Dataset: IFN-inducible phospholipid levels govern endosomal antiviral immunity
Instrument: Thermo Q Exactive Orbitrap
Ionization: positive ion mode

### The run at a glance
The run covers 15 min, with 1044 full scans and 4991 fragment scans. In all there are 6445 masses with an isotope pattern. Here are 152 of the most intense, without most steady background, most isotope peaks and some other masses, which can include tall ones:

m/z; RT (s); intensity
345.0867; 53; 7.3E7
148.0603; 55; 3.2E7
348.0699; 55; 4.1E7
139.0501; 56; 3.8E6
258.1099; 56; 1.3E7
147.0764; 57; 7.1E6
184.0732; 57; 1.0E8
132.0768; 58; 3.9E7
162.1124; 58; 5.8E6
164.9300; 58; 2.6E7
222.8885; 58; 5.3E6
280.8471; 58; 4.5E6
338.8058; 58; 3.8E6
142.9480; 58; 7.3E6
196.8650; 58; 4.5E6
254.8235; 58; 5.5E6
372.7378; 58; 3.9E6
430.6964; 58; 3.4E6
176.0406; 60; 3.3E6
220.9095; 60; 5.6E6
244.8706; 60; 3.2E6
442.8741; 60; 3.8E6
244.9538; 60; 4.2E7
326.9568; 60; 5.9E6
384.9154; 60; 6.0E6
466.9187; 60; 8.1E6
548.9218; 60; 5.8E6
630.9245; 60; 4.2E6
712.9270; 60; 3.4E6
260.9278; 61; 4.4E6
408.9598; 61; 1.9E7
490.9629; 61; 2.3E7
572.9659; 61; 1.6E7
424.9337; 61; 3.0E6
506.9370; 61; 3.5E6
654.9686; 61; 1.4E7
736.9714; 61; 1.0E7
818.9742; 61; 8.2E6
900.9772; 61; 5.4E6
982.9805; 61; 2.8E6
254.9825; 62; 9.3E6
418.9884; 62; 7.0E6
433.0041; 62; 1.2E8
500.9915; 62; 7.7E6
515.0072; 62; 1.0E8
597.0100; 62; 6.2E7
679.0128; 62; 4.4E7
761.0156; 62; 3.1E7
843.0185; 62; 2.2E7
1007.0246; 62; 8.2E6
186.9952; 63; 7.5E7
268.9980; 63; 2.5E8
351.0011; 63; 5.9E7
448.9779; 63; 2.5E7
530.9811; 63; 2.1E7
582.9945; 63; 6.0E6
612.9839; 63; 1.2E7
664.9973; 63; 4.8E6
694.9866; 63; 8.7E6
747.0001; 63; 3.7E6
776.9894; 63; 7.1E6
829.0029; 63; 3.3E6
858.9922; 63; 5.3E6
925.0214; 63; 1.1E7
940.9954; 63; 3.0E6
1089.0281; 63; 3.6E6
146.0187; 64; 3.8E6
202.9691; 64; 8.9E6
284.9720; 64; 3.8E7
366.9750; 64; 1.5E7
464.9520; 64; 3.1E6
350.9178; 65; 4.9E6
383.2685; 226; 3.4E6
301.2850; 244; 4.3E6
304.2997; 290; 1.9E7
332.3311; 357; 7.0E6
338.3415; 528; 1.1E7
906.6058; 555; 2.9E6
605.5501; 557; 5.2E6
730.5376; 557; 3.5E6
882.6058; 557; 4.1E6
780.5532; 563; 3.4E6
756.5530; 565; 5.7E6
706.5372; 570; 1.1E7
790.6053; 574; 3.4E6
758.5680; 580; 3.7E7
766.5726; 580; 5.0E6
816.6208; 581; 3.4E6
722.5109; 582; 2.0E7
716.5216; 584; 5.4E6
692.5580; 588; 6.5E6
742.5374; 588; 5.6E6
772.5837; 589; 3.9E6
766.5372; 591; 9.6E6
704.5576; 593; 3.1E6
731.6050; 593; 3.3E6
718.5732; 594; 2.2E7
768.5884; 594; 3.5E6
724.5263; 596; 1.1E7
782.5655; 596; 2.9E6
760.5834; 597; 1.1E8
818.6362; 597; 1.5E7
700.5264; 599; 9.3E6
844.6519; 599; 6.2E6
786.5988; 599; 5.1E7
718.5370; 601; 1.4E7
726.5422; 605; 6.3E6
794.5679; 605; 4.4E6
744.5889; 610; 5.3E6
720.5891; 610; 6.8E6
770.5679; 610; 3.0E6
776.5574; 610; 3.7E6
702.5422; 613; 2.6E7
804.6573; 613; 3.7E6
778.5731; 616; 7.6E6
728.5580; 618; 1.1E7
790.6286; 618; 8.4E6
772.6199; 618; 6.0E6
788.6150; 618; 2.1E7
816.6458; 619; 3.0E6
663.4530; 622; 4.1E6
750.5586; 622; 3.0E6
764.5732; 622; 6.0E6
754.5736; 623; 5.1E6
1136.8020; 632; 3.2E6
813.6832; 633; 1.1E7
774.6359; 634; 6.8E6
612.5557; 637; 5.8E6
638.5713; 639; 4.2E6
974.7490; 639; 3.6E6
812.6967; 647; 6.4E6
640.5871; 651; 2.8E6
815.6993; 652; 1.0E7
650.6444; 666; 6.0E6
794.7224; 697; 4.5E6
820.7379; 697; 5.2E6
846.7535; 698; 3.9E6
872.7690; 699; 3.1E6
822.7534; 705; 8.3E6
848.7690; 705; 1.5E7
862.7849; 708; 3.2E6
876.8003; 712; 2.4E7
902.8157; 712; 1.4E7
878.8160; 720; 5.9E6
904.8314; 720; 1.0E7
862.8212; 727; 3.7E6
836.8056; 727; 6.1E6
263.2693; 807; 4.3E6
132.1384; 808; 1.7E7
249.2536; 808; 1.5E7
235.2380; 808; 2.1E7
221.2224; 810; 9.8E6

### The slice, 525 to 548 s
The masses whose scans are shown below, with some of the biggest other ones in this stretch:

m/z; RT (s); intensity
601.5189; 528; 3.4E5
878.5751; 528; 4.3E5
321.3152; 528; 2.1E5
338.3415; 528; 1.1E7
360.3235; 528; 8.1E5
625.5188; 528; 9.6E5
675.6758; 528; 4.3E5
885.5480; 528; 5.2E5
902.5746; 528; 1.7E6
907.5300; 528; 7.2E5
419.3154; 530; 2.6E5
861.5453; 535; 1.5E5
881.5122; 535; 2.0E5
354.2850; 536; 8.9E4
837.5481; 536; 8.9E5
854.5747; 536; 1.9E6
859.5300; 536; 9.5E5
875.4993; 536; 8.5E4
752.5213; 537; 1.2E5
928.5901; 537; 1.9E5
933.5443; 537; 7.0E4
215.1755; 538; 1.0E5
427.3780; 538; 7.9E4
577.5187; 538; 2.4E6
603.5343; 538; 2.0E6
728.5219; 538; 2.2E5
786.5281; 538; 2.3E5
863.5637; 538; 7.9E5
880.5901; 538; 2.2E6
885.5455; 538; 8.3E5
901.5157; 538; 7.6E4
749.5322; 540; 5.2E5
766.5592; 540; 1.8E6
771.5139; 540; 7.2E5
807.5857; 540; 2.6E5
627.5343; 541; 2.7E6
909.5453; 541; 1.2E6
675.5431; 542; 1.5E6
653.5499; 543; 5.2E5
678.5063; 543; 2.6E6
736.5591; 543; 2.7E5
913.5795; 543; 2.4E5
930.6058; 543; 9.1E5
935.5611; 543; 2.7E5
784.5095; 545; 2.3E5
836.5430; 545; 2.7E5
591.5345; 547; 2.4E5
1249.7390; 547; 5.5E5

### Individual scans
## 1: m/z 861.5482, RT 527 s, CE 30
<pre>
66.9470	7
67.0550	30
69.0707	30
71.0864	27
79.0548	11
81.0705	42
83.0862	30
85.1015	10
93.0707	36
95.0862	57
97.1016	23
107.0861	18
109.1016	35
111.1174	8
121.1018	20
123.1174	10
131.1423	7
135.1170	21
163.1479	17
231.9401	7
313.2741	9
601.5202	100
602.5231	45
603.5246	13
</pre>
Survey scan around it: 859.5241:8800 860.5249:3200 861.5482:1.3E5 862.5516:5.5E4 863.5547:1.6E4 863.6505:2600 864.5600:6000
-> C45H82O13P+; most likely C45H81O13P as [M+H]+. No structure assigned.

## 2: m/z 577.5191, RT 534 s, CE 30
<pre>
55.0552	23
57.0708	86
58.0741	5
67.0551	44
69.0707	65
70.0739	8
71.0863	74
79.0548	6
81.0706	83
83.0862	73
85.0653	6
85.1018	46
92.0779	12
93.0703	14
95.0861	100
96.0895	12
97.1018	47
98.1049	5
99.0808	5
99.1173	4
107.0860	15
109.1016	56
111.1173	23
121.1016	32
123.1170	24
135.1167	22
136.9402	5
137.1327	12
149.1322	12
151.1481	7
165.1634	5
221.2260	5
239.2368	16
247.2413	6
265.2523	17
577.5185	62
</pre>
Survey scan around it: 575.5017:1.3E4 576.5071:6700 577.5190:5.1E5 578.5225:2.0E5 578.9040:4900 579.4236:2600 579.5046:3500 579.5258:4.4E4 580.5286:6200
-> Composition C37H69O4+; not identified further.

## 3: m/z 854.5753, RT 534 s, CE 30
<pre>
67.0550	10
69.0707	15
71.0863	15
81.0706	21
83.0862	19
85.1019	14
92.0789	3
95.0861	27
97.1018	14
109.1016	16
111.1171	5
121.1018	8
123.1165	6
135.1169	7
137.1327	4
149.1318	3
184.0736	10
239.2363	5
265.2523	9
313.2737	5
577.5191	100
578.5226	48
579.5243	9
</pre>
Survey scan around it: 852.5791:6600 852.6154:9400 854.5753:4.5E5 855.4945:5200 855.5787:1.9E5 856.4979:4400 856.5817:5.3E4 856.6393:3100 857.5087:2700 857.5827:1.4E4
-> [M+NH4]+ of PI 34:1, C43H81O13P (rule-based lipid annotation).

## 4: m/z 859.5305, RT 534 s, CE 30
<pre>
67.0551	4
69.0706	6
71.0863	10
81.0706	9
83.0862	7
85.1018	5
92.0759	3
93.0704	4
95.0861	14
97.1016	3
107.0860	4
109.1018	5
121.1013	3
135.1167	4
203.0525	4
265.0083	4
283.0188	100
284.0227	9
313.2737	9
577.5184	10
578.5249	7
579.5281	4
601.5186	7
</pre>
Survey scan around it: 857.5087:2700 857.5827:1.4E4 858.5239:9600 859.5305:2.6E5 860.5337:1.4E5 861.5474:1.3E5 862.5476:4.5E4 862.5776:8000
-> Comes out with scan 3, and together they fit one molecule, C43H81O13P, as [M+NH4]+ there and [M+Na]+ here. That would make the ion C43H81NaO13P+.

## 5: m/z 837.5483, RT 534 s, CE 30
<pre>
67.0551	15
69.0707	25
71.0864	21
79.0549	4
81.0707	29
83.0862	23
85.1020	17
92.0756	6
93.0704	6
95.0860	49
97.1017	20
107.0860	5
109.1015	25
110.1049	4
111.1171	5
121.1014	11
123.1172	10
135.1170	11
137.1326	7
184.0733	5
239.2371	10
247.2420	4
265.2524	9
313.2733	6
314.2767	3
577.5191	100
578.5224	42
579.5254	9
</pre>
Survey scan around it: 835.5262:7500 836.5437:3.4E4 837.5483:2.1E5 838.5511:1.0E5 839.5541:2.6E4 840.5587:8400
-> Elutes with scan 3, and the two masses fit one molecule, C43H81O13P, as [M+NH4]+ there and [M+H]+ here. That would make the ion C43H82O13P+.

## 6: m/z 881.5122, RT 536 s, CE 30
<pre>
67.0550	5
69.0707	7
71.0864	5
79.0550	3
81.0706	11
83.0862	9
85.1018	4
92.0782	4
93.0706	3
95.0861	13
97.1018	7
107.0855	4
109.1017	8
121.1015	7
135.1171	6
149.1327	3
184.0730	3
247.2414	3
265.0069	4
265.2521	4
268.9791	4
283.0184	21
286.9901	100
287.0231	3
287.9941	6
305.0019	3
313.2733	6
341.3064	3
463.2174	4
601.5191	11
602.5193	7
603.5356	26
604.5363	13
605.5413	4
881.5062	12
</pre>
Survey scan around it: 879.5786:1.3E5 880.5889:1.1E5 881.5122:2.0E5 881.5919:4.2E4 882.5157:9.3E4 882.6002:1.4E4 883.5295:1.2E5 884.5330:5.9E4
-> Elutes with scan 3, and together they fit one molecule, C43H81O13P, as [M+NH4]+ there and [M+2Na-H]+ here. Without that clue: Fragments with one fitting formula: 109.1017 C8H13+, 95.0861 C7H11+, 83.0862 C6H11+, 81.0706 C6H9+, 69.0707 C5H9+.

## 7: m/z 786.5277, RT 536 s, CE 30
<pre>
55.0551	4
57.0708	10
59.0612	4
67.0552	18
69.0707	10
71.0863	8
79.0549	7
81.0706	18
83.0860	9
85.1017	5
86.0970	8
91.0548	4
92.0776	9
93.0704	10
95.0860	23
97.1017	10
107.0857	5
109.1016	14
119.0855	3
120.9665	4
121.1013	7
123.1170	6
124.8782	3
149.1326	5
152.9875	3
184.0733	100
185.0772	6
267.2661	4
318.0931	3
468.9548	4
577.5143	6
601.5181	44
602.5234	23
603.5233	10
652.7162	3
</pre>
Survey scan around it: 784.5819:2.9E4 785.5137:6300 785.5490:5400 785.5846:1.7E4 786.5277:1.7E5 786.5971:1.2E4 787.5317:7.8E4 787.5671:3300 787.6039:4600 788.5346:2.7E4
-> PS 36:3, C42H76NO10P, [M+H]+; phosphatidylserine by its class-specific fragments.

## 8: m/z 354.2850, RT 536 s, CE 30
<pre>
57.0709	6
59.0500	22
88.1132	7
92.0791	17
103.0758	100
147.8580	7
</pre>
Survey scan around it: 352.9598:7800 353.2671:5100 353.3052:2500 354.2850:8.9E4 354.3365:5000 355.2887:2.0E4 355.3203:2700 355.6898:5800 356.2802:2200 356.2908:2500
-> C17H40NO6+; most likely C17H36O6 as [M+NH4]+. No structure assigned.
Possible structures for C17H36O6 [M+NH4]+ (probability): CCCCOCCOCCOCOCCOCCOCCCC 0.40; other 0.60

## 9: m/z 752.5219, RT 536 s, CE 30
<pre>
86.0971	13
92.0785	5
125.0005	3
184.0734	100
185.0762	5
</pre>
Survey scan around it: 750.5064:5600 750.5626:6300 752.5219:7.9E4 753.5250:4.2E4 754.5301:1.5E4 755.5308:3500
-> [M+H]+ of PC 34:5, C42H74NO8P (rule-based lipid annotation). Only the total of carbons and double bonds is known.

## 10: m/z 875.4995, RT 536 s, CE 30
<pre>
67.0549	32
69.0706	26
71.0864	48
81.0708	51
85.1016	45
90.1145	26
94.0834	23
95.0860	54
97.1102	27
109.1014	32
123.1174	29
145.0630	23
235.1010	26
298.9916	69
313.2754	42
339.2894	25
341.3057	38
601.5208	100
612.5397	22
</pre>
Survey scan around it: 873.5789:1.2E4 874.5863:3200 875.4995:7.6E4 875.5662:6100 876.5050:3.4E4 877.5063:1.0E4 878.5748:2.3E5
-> Fragments with one fitting formula: 109.1014 C8H13+, 95.0860 C7H11+, 85.1016 C6H13+, 71.0864 C5H11+, 67.0549 C5H7+.

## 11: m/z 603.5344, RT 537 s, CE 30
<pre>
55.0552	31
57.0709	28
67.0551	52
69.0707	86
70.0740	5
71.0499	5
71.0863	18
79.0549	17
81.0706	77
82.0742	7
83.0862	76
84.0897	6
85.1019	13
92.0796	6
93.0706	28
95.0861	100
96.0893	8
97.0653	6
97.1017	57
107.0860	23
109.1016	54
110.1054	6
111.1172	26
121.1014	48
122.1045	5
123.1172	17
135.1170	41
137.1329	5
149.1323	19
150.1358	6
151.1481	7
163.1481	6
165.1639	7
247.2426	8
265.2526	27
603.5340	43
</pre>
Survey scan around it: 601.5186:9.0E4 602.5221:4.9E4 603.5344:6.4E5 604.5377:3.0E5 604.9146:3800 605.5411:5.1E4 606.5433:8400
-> Composition C39H71O4+; not identified further.

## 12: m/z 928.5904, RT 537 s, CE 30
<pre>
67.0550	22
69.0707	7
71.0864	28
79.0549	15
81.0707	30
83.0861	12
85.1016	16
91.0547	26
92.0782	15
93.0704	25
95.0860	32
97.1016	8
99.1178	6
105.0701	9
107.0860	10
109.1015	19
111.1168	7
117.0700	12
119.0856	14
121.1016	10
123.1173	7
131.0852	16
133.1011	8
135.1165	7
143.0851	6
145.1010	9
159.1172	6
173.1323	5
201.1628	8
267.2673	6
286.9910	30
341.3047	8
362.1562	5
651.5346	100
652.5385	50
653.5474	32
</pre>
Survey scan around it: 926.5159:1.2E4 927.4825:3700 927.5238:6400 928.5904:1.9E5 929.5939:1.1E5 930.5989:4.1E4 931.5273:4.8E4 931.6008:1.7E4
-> Tentative composition C49H87NO13P+.

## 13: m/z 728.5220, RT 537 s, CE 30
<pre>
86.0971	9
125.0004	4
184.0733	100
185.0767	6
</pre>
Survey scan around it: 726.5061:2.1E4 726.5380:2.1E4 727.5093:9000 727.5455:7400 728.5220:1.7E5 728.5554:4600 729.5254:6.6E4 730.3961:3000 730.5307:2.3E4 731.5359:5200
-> PC 32:3, C40H74NO8P, [M+H]+; phosphatidylcholine by its class-specific fragments.

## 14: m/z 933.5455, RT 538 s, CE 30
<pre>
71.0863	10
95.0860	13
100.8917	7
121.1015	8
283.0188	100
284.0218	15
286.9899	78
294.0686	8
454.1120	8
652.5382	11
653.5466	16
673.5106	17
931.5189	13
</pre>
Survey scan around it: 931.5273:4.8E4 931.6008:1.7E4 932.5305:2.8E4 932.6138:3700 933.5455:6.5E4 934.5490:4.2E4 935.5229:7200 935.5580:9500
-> Tentative composition C49H83NaO13P+.

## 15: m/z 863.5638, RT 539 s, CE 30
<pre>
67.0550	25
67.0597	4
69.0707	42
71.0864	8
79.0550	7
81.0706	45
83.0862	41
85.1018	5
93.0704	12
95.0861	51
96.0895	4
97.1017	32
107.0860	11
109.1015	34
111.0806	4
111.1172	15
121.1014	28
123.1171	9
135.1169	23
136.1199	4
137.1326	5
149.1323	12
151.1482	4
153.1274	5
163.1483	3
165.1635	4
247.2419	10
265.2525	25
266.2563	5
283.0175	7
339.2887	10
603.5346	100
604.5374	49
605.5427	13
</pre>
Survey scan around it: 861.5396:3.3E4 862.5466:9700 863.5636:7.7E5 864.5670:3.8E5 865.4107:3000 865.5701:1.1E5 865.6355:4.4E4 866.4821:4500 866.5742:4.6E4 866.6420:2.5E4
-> Composition C45H84O13P+; not identified further. Likely class: Glycerophospholipids.

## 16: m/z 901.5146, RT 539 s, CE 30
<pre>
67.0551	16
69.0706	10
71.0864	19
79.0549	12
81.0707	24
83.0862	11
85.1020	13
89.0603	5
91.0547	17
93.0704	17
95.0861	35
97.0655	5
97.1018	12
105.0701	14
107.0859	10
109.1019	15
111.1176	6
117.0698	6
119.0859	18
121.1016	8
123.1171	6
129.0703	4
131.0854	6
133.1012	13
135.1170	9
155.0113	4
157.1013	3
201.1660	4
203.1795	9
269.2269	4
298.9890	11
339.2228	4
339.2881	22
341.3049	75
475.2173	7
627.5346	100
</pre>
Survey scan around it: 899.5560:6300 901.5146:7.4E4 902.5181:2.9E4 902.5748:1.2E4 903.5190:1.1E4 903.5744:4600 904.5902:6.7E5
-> Fragments with one fitting formula: 119.0859 C9H11+, 95.0861 C7H11+, 91.0547 C7H7+, 81.0707 C6H9+, 71.0864 C5H11+.

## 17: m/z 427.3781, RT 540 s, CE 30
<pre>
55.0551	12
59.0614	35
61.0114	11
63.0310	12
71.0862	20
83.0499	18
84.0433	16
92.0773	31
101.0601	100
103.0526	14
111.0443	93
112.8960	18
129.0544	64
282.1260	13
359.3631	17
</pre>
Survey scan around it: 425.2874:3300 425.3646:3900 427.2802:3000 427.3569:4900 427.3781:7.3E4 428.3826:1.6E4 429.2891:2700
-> C26H51O4+; most likely C26H50O4 as [M+H]+. No structure assigned.
Possible structures for C26H50O4 [M+H]+ (probability): bis(8-methylnonyl) hexanedioate, CC(C)CCCCCCCOC(=O)CCCCC(=O)OCCCCCCCC(C)C 0.21; didecyl hexanedioate, CCCCCCCCCCOC(=O)CCCCC(=O)OCCCCCCCCCC 0.08; bis(5-methyl-2-propan-2-ylhexyl) hexanedioate, CC(C)CCC(COC(=O)CCCCC(=O)OCC(CCC(C)C)C(C)C)C(C)C 0.03; other 0.68

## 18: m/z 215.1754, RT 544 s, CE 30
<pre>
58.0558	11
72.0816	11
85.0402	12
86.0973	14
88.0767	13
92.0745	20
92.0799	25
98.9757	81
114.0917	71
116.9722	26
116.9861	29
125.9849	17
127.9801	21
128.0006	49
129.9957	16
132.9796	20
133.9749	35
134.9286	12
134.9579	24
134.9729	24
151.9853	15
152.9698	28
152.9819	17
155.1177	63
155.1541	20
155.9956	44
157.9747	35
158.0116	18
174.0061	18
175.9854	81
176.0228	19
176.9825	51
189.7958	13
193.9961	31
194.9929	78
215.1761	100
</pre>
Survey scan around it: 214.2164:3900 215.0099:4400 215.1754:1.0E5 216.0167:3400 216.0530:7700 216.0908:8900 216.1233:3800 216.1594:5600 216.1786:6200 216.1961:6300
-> Tentative composition C11H23N2O2+. The call may need more than this one scan. Much of the strong signal is not assigned to this ion.

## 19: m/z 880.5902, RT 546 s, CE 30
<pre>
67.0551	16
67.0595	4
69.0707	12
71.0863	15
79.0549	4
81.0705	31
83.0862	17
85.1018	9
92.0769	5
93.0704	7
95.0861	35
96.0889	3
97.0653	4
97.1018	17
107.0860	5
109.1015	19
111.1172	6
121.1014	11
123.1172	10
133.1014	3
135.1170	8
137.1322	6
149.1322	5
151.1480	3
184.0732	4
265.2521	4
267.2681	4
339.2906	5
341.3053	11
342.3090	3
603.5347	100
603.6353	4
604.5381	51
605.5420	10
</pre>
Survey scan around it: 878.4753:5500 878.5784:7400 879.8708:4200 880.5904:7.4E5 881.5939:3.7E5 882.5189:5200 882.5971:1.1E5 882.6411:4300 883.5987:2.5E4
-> Elutes with scan 15, and together they fit one molecule, C45H83O13P, as [M+H]+ there and [M+NH4]+ here. PI 36:2, C45H83O13P, [M+NH4]+; phosphatidylinositol by its class-specific fragments. Sum composition; the individual chains are not resolved.

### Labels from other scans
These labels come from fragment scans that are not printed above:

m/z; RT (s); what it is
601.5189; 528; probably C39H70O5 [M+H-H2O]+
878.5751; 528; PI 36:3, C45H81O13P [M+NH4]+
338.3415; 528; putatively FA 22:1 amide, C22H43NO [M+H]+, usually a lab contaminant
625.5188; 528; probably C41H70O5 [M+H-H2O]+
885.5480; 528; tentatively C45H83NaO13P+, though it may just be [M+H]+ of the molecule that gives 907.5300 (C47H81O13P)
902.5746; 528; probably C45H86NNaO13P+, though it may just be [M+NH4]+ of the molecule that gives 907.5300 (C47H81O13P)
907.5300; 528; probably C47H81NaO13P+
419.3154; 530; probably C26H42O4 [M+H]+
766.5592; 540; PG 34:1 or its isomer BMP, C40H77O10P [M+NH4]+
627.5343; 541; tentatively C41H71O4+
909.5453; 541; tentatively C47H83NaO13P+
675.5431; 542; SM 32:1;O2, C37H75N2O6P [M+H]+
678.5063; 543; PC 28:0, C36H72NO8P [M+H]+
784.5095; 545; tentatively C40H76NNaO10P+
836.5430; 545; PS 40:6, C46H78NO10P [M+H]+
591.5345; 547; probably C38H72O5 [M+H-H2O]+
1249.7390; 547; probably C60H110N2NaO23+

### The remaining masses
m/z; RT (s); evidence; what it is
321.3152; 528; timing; probably [M+H-NH3]+ of the molecule that gives 338.3415 (putatively FA 22:1 amide), usually a lab contaminant
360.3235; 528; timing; probably [M+Na]+ of the molecule that gives 338.3415 (putatively FA 22:1 amide), usually a lab contaminant
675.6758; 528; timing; probably [2M+H]+ of the molecule that gives 338.3415 (putatively FA 22:1 amide), usually a lab contaminant
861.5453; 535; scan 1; probably C45H81O13P [M+H]+
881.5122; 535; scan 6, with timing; probably [M+2Na-H]+ of the molecule that gives 854.5747 (PI 34:1)
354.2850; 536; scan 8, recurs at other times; probably C17H36O6 [M+NH4]+ (perhaps background, or a peak's tail)
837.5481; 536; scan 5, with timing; probably [M+H]+ of the molecule that gives 854.5747 (PI 34:1)
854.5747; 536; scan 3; PI 34:1, C43H81O13P [M+NH4]+
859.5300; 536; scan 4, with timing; probably [M+Na]+ of the molecule that gives 854.5747 (PI 34:1)
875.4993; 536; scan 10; unlabelled
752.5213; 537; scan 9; PC 34:5, C42H74NO8P [M+H]+
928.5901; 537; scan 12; tentatively C49H87NO13P+
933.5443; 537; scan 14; tentatively C49H83NaO13P+
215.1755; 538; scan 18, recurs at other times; tentatively C11H23N2O2+ (the spectrum may be mixed) (perhaps background, or a peak's tail)
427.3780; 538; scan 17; probably C26H50O4 [M+H]+
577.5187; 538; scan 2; C37H69O4+
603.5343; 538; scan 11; C39H71O4+
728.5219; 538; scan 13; PC 32:3, C40H74NO8P [M+H]+
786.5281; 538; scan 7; PS 36:3, C42H76NO10P [M+H]+
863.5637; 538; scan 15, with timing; probably [M+H]+ of the molecule that gives 880.5901 (PI 36:2)
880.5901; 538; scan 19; PI 36:2, C45H83O13P [M+NH4]+
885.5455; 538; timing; probably [M+Na]+ of the molecule that gives 880.5901 (PI 36:2)
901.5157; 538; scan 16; unlabelled
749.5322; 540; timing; probably [M+H]+ of the molecule that gives 766.5592 (PG 34:1 or its isomer BMP)
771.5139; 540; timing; probably [M+Na]+ of the molecule that gives 766.5592 (PG 34:1 or its isomer BMP)
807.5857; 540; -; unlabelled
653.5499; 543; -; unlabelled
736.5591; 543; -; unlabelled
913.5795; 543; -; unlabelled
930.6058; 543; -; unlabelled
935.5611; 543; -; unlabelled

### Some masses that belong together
- At 528 s, 4 masses probably come from one molecule, putatively FA 22:1 amide (C22H43NO), usually a lab contaminant: 338.3415 [M+H]+, 360.3235 [M+Na]+, 675.6758 [2M+H]+ and 321.3152 [M+H-NH3]+.
- At 536 s, 4 masses probably come from one molecule, PI 34:1 (C43H81O13P): 854.5747 [M+NH4]+, 837.5481 [M+H]+, 859.5300 [M+Na]+ and 881.5122 [M+2Na-H]+.
- At 538 s, 3 masses probably come from one molecule, PI 36:2 (C45H83O13P): 880.5901 [M+NH4]+, 863.5637 [M+H]+ and 885.5455 [M+Na]+.
- At 540 s, 3 masses probably come from one molecule, PG 34:1 or its isomer BMP (C40H77O10P): 766.5592 [M+NH4]+, 749.5322 [M+H]+ and 771.5139 [M+Na]+.